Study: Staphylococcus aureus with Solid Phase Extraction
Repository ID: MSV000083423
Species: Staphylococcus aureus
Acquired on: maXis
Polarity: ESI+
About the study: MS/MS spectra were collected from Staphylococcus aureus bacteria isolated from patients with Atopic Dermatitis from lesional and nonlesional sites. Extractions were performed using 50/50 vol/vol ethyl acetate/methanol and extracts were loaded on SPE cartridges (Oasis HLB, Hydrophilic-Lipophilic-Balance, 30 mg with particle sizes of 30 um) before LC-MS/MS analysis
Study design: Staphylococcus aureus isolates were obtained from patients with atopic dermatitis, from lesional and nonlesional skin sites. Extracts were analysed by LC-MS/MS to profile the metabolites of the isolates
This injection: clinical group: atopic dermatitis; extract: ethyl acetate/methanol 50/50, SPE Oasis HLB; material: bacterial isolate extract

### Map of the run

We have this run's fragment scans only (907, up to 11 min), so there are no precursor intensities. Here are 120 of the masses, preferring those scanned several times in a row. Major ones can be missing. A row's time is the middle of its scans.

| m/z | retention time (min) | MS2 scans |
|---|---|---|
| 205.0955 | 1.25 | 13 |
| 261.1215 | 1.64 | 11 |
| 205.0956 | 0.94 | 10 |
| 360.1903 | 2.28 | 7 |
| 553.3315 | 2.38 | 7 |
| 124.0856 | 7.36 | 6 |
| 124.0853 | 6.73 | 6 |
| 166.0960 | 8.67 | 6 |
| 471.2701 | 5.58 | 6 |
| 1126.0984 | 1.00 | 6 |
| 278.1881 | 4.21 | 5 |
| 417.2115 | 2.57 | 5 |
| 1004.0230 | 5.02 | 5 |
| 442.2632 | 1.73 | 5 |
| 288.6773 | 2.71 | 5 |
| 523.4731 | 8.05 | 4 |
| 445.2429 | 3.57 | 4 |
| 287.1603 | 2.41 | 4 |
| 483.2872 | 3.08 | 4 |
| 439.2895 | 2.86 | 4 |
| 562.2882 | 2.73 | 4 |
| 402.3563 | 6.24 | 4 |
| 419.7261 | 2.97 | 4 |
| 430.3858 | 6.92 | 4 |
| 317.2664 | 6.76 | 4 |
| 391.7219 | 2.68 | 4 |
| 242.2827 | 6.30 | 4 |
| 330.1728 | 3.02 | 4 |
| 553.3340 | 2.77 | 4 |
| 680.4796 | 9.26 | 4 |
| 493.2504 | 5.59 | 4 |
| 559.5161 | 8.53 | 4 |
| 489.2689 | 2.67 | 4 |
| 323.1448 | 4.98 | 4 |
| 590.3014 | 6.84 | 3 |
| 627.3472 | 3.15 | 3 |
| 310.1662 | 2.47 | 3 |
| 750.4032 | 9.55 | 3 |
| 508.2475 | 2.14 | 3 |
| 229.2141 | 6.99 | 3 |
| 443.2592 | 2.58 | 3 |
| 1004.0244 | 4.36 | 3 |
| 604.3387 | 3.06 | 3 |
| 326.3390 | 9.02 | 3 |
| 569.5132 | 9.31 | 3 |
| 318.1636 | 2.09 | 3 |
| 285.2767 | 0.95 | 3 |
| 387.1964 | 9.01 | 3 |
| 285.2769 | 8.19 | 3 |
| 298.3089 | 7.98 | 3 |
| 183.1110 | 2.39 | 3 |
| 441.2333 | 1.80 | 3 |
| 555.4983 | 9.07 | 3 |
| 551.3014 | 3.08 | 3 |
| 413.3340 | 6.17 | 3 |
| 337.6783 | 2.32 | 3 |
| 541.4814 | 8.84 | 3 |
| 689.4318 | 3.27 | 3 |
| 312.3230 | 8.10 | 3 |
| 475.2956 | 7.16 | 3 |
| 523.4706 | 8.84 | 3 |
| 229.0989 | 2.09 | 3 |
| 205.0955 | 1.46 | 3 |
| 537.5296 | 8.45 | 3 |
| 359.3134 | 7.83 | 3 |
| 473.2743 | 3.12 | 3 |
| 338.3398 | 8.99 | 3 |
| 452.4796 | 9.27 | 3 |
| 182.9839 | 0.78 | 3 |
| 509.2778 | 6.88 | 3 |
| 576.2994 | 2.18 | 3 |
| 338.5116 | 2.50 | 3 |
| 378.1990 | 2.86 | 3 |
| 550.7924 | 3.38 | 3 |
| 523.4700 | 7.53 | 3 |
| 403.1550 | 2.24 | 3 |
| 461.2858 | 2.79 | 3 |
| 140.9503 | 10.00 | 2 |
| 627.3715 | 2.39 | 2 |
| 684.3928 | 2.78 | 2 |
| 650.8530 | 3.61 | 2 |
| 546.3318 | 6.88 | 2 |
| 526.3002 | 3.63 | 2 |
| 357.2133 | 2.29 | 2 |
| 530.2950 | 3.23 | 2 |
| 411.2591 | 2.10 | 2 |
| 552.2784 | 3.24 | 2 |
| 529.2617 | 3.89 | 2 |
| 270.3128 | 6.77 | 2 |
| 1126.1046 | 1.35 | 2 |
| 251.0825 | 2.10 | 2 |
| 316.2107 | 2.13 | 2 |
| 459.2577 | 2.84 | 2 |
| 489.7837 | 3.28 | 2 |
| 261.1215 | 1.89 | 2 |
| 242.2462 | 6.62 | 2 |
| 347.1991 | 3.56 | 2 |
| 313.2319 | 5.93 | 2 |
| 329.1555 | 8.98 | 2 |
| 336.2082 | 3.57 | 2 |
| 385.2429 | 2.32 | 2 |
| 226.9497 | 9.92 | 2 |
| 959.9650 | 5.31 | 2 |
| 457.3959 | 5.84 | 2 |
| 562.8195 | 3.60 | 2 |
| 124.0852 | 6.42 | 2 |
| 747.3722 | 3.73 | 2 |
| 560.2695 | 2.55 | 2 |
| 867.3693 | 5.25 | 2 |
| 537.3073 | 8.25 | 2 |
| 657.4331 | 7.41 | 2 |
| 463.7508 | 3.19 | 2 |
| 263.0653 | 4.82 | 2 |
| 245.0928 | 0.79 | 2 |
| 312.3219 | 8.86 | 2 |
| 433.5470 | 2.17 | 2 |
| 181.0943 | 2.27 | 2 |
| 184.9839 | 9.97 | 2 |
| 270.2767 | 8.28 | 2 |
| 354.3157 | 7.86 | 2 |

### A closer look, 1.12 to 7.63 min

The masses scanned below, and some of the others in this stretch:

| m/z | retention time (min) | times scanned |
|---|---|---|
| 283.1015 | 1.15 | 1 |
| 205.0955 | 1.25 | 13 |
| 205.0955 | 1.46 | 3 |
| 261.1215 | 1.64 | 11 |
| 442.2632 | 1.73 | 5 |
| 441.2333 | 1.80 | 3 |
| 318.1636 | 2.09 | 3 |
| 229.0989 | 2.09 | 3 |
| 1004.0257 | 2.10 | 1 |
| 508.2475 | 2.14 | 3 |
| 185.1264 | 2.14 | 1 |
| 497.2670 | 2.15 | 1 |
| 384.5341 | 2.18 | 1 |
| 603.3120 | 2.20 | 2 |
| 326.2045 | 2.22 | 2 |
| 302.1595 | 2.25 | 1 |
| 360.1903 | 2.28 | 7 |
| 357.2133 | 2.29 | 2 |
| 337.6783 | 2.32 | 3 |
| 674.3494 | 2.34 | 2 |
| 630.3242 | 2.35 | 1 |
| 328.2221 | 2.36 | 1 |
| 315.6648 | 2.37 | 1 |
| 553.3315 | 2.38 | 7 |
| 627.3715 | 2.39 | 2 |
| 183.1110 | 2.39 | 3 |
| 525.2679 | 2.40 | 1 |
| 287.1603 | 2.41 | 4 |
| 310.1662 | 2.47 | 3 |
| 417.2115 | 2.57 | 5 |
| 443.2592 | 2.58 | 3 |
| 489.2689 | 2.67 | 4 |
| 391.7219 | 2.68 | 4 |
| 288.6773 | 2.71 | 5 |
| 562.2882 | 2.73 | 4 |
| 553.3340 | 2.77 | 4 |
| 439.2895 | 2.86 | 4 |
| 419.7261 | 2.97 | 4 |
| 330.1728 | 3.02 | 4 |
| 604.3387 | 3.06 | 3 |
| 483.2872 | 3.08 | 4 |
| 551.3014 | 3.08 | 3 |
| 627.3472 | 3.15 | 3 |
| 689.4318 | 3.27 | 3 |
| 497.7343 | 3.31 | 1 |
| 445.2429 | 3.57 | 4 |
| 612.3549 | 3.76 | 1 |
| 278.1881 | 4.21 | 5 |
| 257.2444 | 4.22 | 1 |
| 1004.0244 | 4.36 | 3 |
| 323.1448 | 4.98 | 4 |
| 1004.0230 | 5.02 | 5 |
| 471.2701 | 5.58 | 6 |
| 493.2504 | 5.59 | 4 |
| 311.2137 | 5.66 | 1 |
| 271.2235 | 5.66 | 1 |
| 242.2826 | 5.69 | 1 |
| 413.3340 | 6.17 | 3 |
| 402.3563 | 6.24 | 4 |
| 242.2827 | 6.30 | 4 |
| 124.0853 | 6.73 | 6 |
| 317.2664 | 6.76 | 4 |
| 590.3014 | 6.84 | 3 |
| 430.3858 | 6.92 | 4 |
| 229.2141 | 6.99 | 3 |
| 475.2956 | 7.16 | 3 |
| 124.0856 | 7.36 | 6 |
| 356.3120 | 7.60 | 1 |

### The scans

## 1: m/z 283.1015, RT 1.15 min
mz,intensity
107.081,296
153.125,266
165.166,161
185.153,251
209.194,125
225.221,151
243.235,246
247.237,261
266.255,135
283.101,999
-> Ion formula probably C14H16N2NaO3+. This ion alone may not settle the call.

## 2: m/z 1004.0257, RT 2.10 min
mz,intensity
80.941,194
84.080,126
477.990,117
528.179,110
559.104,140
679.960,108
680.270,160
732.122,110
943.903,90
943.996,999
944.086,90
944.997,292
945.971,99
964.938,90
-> Losses from the precursor: C2H4O2 to 943.996. By mass alone: 84.080 C5H10N+. No formula scored well. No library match.

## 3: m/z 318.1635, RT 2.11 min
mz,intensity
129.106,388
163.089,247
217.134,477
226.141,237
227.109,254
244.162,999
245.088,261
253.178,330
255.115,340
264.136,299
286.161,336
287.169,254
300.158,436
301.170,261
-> Losses from the precursor: C2H2O3 to 244.162. No formula scored well. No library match.

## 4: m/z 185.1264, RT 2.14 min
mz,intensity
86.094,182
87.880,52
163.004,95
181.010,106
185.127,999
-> Ion formula probably C9H17N2O2+. A better scan would help confirm this.

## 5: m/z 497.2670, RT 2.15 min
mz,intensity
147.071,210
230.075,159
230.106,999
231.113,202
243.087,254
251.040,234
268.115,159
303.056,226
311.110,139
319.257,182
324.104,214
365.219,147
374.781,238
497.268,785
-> [M+H]+ of C22H36N6O7; a weak lead is CCC(C)C(NC(=O)C1CCCN1C(=O)CN)C(=O)N1CCCC1C(=O)NC(CC(N)=O)C(=O)O or something close to it. (p = 0.52). Likely class: Polypeptides. A better scan would help confirm this.
Possible structures for C22H36N6O7 [M+H]+ (probability):
  CCC(C)C(NC(=O)C1CCCN1C(=O)CN)C(=O)N1CCCC1C(=O)NC(CC(N)=O)C(=O)O (27%)
  CC(C)CC(NC(=O)C1CCCN1C(=O)CN)C(=O)N1CCCC1C(=O)NC(CC(N)=O)C(=O)O (in silico) (8%)
  none of these (65%)
Fragment ions:
  m/z 497.268 precursor
  m/z 365.219 C18H29N4O4+ (loss of C4H8N2O3)
  m/z 324.104 C15H18NO7+ (loss of C7H19N5)
  m/z 251.040 C9H7N4O5+
  m/z 231.113 C13H15N2O2+
  m/z 230.075 C8H12N3O5+

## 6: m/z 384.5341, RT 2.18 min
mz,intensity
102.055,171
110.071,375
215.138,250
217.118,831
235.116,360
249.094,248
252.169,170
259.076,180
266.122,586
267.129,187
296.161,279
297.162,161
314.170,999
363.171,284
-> By mass alone: 102.055 C4H8NO2+. No formula scored well. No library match.

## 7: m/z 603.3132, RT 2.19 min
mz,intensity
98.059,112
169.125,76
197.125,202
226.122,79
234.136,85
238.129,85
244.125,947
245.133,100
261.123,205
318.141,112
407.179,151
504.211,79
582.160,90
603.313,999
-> C29H43N6O8+; most likely C29H42N6O8 as [M+H]+. No structure assigned. (p = 0.75).
Possible structures for C29H42N6O8 [M+H]+ (probability):
  CC(C)C(N)C(=O)N1CCCC1C(=O)NC(Cc1ccc(O)cc1)C(=O)N1CCCC1C(=O)NC(CCC(N)=O)C(=O)O (38%)
  none of these (62%)
Fragment ions:
  m/z 603.313 precursor
  m/z 504.211 C23H30N5O8+ (loss of C6H13N)
  m/z 261.123 C14H17N2O3+
  m/z 244.125 C5H18N5O6+
  m/z 234.136 C11H16N5O+
  m/z 226.122 C15H16NO+
  m/z 197.125 C5H17N4O4+
  m/z 98.059 C5H8NO+

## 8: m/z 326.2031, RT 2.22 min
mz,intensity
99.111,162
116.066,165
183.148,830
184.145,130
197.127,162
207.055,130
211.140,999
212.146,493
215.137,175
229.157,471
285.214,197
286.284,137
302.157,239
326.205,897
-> Ion formula probably C16H28N3O4+. A better scan would help confirm this.

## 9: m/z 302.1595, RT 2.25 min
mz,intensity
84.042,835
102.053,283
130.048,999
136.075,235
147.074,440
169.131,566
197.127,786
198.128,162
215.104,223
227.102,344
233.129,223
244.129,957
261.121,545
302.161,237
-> Ion formula probably C14H24NO6+. A better scan would help confirm this.

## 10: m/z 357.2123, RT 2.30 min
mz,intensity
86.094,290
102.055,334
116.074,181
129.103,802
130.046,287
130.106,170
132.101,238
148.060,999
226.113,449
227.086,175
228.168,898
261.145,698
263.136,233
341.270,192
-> Composition C16H29N4O5+; not identified further. A better scan would help confirm this. (p = 0.92).
Fragment ions:
  m/z 261.145 C11H21N2O5+ (loss of C5H8N2)
  m/z 228.168 C11H22N3O2+ (loss of C5H7NO3)
  m/z 148.060 C5H10NO4+
  m/z 132.101 C6H14NO2+
  m/z 129.103 C6H13N2O+
  m/z 102.055 C4H8NO2+

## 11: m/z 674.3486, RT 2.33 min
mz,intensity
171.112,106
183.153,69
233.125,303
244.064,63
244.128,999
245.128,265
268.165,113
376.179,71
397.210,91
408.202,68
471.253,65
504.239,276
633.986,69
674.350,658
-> Ion formula probably C32H48N7O9+. (p = 0.57).
Possible structures for C32H47N7O9 [M+H]+ (probability):
  CC(N)C(=O)NC(C(=O)N1CCCC1C(=O)NC(Cc1ccc(O)cc1)C(=O)N1CCCC1C(=O)NC(CCC(N)=O)C(=O)O)C(C)C (15%)
  none of these (85%)
Fragment ions:
  m/z 674.350 precursor
  m/z 268.165 C13H22N3O3+
  m/z 245.128 C14H17N2O2+
  m/z 171.112 C8H15N2O2+

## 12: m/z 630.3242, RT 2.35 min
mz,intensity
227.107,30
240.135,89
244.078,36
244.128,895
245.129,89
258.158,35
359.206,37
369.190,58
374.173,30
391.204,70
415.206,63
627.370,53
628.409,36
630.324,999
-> C30H44N7O8+; most likely C30H43N7O8 as [M+H]+. No structure assigned. A better scan would help confirm this. (p = 0.79).
Possible structures for C30H43N7O8 [M+H]+ (probability):
  NCCCCC(NC(=O)C1CCC(=O)N1)C(=O)NC(Cc1ccccc1)C(=O)N1CCCC1C(=O)NC(CCC(N)=O)C(=O)O (in silico) (15%)
  none of these (85%)
Fragment ions:
  m/z 630.324 precursor
  m/z 240.135 C11H18N3O3+

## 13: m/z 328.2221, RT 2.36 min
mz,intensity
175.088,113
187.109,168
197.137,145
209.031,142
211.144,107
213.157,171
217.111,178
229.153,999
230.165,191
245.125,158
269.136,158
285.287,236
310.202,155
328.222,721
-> C16H30N3O4+; most likely C16H29N3O4 as [M+H]+. No structure assigned. A better scan would help confirm this. (p = 0.74).
Possible structures for C16H29N3O4 [M+H]+ (probability):
  Diprotin B, CC(C)CC(NC(=O)C1CCCN1C(=O)C(N)C(C)C)C(=O)O (26%)
  CCC(C)C(NC(=O)C1CCCN1C(=O)C(N)C(C)C)C(=O)O (12%)
  none of these (62%)
Fragment ions:
  m/z 328.222 precursor
  m/z 230.165 C14H20N3+
  m/z 229.153 C11H21N2O3+ (loss of C5H9NO)
  m/z 213.157 C11H21N2O2+ (loss of C5H9NO2)
  m/z 211.144 C11H19N2O2+ (loss of C5H11NO2)

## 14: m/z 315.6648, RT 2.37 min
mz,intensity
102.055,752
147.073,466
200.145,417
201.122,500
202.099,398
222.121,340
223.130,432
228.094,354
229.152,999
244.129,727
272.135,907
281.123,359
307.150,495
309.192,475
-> By mass alone: 102.055 C4H8NO2+. No formula scored well. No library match.

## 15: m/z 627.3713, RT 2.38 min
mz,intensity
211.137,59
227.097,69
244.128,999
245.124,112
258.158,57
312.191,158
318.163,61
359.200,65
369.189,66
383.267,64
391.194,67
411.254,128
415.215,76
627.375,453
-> C29H51N6O9+; most likely C29H50N6O9 as [M+H]+. No structure assigned. A better scan would help confirm this. (p = 0.75).
Possible structures for C29H50N6O9 [M+H]+ (probability):
  CCC(C)C(NC(=O)C1CCCN1C(=O)C(N)C(C)C)C(=O)NC(C(=O)N1CCCC1C(=O)NC(C(=O)O)C(C)O)C(C)O (14%)
  none of these (86%)
Fragment ions:
  m/z 627.375 precursor
  m/z 245.124 C9H17N4O4+
  m/z 244.128 C10H18N3O4+
  m/z 227.097 C5H15N4O6+
  m/z 211.137 C6H19N4O4+

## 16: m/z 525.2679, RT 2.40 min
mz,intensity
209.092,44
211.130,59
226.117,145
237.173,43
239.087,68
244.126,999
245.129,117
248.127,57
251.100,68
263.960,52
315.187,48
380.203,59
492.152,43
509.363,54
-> C23H37N6O8+; most likely C23H36N6O8 as [M+H]+. No structure assigned. (p = 0.80). Likely class: Polypeptides. A better scan would help confirm this.
Fragment ions:
  m/z 248.127 C14H18NO3+
  m/z 237.173 C12H21N4O+
  m/z 226.117 C10H16N3O3+
  m/z 209.092 C10H13N2O3+

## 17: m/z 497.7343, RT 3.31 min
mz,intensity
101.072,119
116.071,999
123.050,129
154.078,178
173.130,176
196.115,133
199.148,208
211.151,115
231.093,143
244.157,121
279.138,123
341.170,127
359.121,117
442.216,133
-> By mass alone: 116.071 C5H10NO2+, 101.072 C4H9N2O+. No formula scored well. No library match.

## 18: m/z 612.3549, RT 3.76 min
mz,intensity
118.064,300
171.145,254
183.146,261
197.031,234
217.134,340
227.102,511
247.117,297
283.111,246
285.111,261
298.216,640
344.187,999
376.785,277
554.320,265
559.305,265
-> No formula scored well. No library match.

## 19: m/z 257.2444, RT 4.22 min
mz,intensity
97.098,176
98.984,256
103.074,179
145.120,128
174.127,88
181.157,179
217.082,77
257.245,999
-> Ion formula probably C16H33O2+. A better scan would help confirm this.

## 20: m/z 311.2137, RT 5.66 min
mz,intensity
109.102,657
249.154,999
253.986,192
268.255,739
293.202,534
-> Losses from the precursor: H2O to 293.202. By mass alone: 109.102 C8H13+. No formula scored well. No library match.

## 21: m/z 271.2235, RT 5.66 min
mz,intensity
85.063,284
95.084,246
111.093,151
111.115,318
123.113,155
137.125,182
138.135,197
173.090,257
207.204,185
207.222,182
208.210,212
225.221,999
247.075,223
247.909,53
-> By mass alone: 111.115 C8H15+, 111.093 C6H11N2+. Formula candidates: C16H31O3+ 0.34. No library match.

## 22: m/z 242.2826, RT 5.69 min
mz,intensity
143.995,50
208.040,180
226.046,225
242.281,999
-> Ion formula probably C16H36N+.

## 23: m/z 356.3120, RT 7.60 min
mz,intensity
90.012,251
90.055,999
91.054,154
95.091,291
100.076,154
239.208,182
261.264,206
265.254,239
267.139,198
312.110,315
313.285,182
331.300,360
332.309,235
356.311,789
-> Composition C21H42NO3+; not identified further. A better scan would help confirm this.

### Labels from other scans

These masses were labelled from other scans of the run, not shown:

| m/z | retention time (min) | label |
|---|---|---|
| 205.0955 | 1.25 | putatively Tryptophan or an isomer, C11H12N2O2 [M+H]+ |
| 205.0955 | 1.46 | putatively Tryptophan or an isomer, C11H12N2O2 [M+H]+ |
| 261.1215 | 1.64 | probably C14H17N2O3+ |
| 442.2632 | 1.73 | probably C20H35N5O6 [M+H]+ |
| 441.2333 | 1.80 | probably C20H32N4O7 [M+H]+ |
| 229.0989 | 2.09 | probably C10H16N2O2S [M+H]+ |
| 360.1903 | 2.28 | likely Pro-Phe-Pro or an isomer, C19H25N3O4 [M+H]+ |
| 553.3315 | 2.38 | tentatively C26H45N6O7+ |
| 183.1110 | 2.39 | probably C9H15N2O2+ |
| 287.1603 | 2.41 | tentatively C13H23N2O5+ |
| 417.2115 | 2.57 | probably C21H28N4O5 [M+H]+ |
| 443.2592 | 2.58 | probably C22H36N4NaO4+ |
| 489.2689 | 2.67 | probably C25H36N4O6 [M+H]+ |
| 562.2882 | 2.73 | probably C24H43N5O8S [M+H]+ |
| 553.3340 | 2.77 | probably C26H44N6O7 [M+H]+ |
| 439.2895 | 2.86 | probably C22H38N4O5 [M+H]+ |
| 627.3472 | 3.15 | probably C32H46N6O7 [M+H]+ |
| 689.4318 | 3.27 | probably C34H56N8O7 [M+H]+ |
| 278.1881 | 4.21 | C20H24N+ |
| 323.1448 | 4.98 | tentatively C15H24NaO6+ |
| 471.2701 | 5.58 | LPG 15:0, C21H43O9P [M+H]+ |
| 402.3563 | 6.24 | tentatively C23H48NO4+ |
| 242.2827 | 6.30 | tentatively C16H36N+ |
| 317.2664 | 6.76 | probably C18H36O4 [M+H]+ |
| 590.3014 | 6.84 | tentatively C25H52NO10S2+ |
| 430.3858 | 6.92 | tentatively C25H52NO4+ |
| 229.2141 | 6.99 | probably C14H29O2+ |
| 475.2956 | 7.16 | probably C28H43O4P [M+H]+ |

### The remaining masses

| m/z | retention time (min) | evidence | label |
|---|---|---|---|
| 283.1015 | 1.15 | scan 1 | tentatively C14H16N2NaO3+ |
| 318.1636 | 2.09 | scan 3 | no label |
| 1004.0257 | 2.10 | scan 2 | no label |
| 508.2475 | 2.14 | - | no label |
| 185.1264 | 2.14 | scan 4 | tentatively C9H17N2O2+ |
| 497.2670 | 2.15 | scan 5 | tentatively CCC(C)C(NC(=O)C1CCCN1C(=O)CN)C(=O)N1CCCC1C(=O)NC(CC(N)=O)C(=O)O or an isomer, C22H36N6O7 [M+H]+ |
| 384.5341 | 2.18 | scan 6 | no label |
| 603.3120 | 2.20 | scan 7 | probably C29H42N6O8 [M+H]+ |
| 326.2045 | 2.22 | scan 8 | tentatively C16H28N3O4+ |
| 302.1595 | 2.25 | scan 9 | tentatively C14H24NO6+ |
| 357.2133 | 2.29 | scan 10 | probably C16H29N4O5+ |
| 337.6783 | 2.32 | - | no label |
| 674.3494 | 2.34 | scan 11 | tentatively C32H48N7O9+ |
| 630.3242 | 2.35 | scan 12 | probably C30H43N7O8 [M+H]+ |
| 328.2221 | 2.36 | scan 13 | probably C16H29N3O4 [M+H]+ |
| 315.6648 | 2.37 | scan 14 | no label |
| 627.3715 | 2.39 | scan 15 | probably C29H50N6O9 [M+H]+ |
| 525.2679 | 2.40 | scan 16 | probably C23H36N6O8 [M+H]+ |
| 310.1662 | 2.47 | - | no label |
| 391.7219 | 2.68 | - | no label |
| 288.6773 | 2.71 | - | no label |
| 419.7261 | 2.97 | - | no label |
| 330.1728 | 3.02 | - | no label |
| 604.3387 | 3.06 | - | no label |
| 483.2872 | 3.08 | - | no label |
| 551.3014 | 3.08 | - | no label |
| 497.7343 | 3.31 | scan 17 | no label |
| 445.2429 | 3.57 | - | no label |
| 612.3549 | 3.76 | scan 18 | no label |
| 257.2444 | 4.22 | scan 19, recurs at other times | tentatively C16H33O2+ (perhaps background, or a peak's tail) |
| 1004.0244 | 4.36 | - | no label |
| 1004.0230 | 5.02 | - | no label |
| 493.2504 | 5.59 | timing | probably [M+Na]+ of the molecule that gives 471.2701 (LPG 15:0) |
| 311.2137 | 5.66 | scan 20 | no label |
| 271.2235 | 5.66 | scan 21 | no label |
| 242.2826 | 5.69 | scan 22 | tentatively C16H36N+ |
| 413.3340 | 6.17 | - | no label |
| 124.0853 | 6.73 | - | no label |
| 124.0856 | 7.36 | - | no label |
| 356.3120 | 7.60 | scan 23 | probably C21H42NO3+ |

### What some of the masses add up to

- At 5.58 min, 2 masses probably come from one molecule, LPG 15:0 (C21H43O9P): 471.2701 [M+H]+ and 493.2504 [M+Na]+.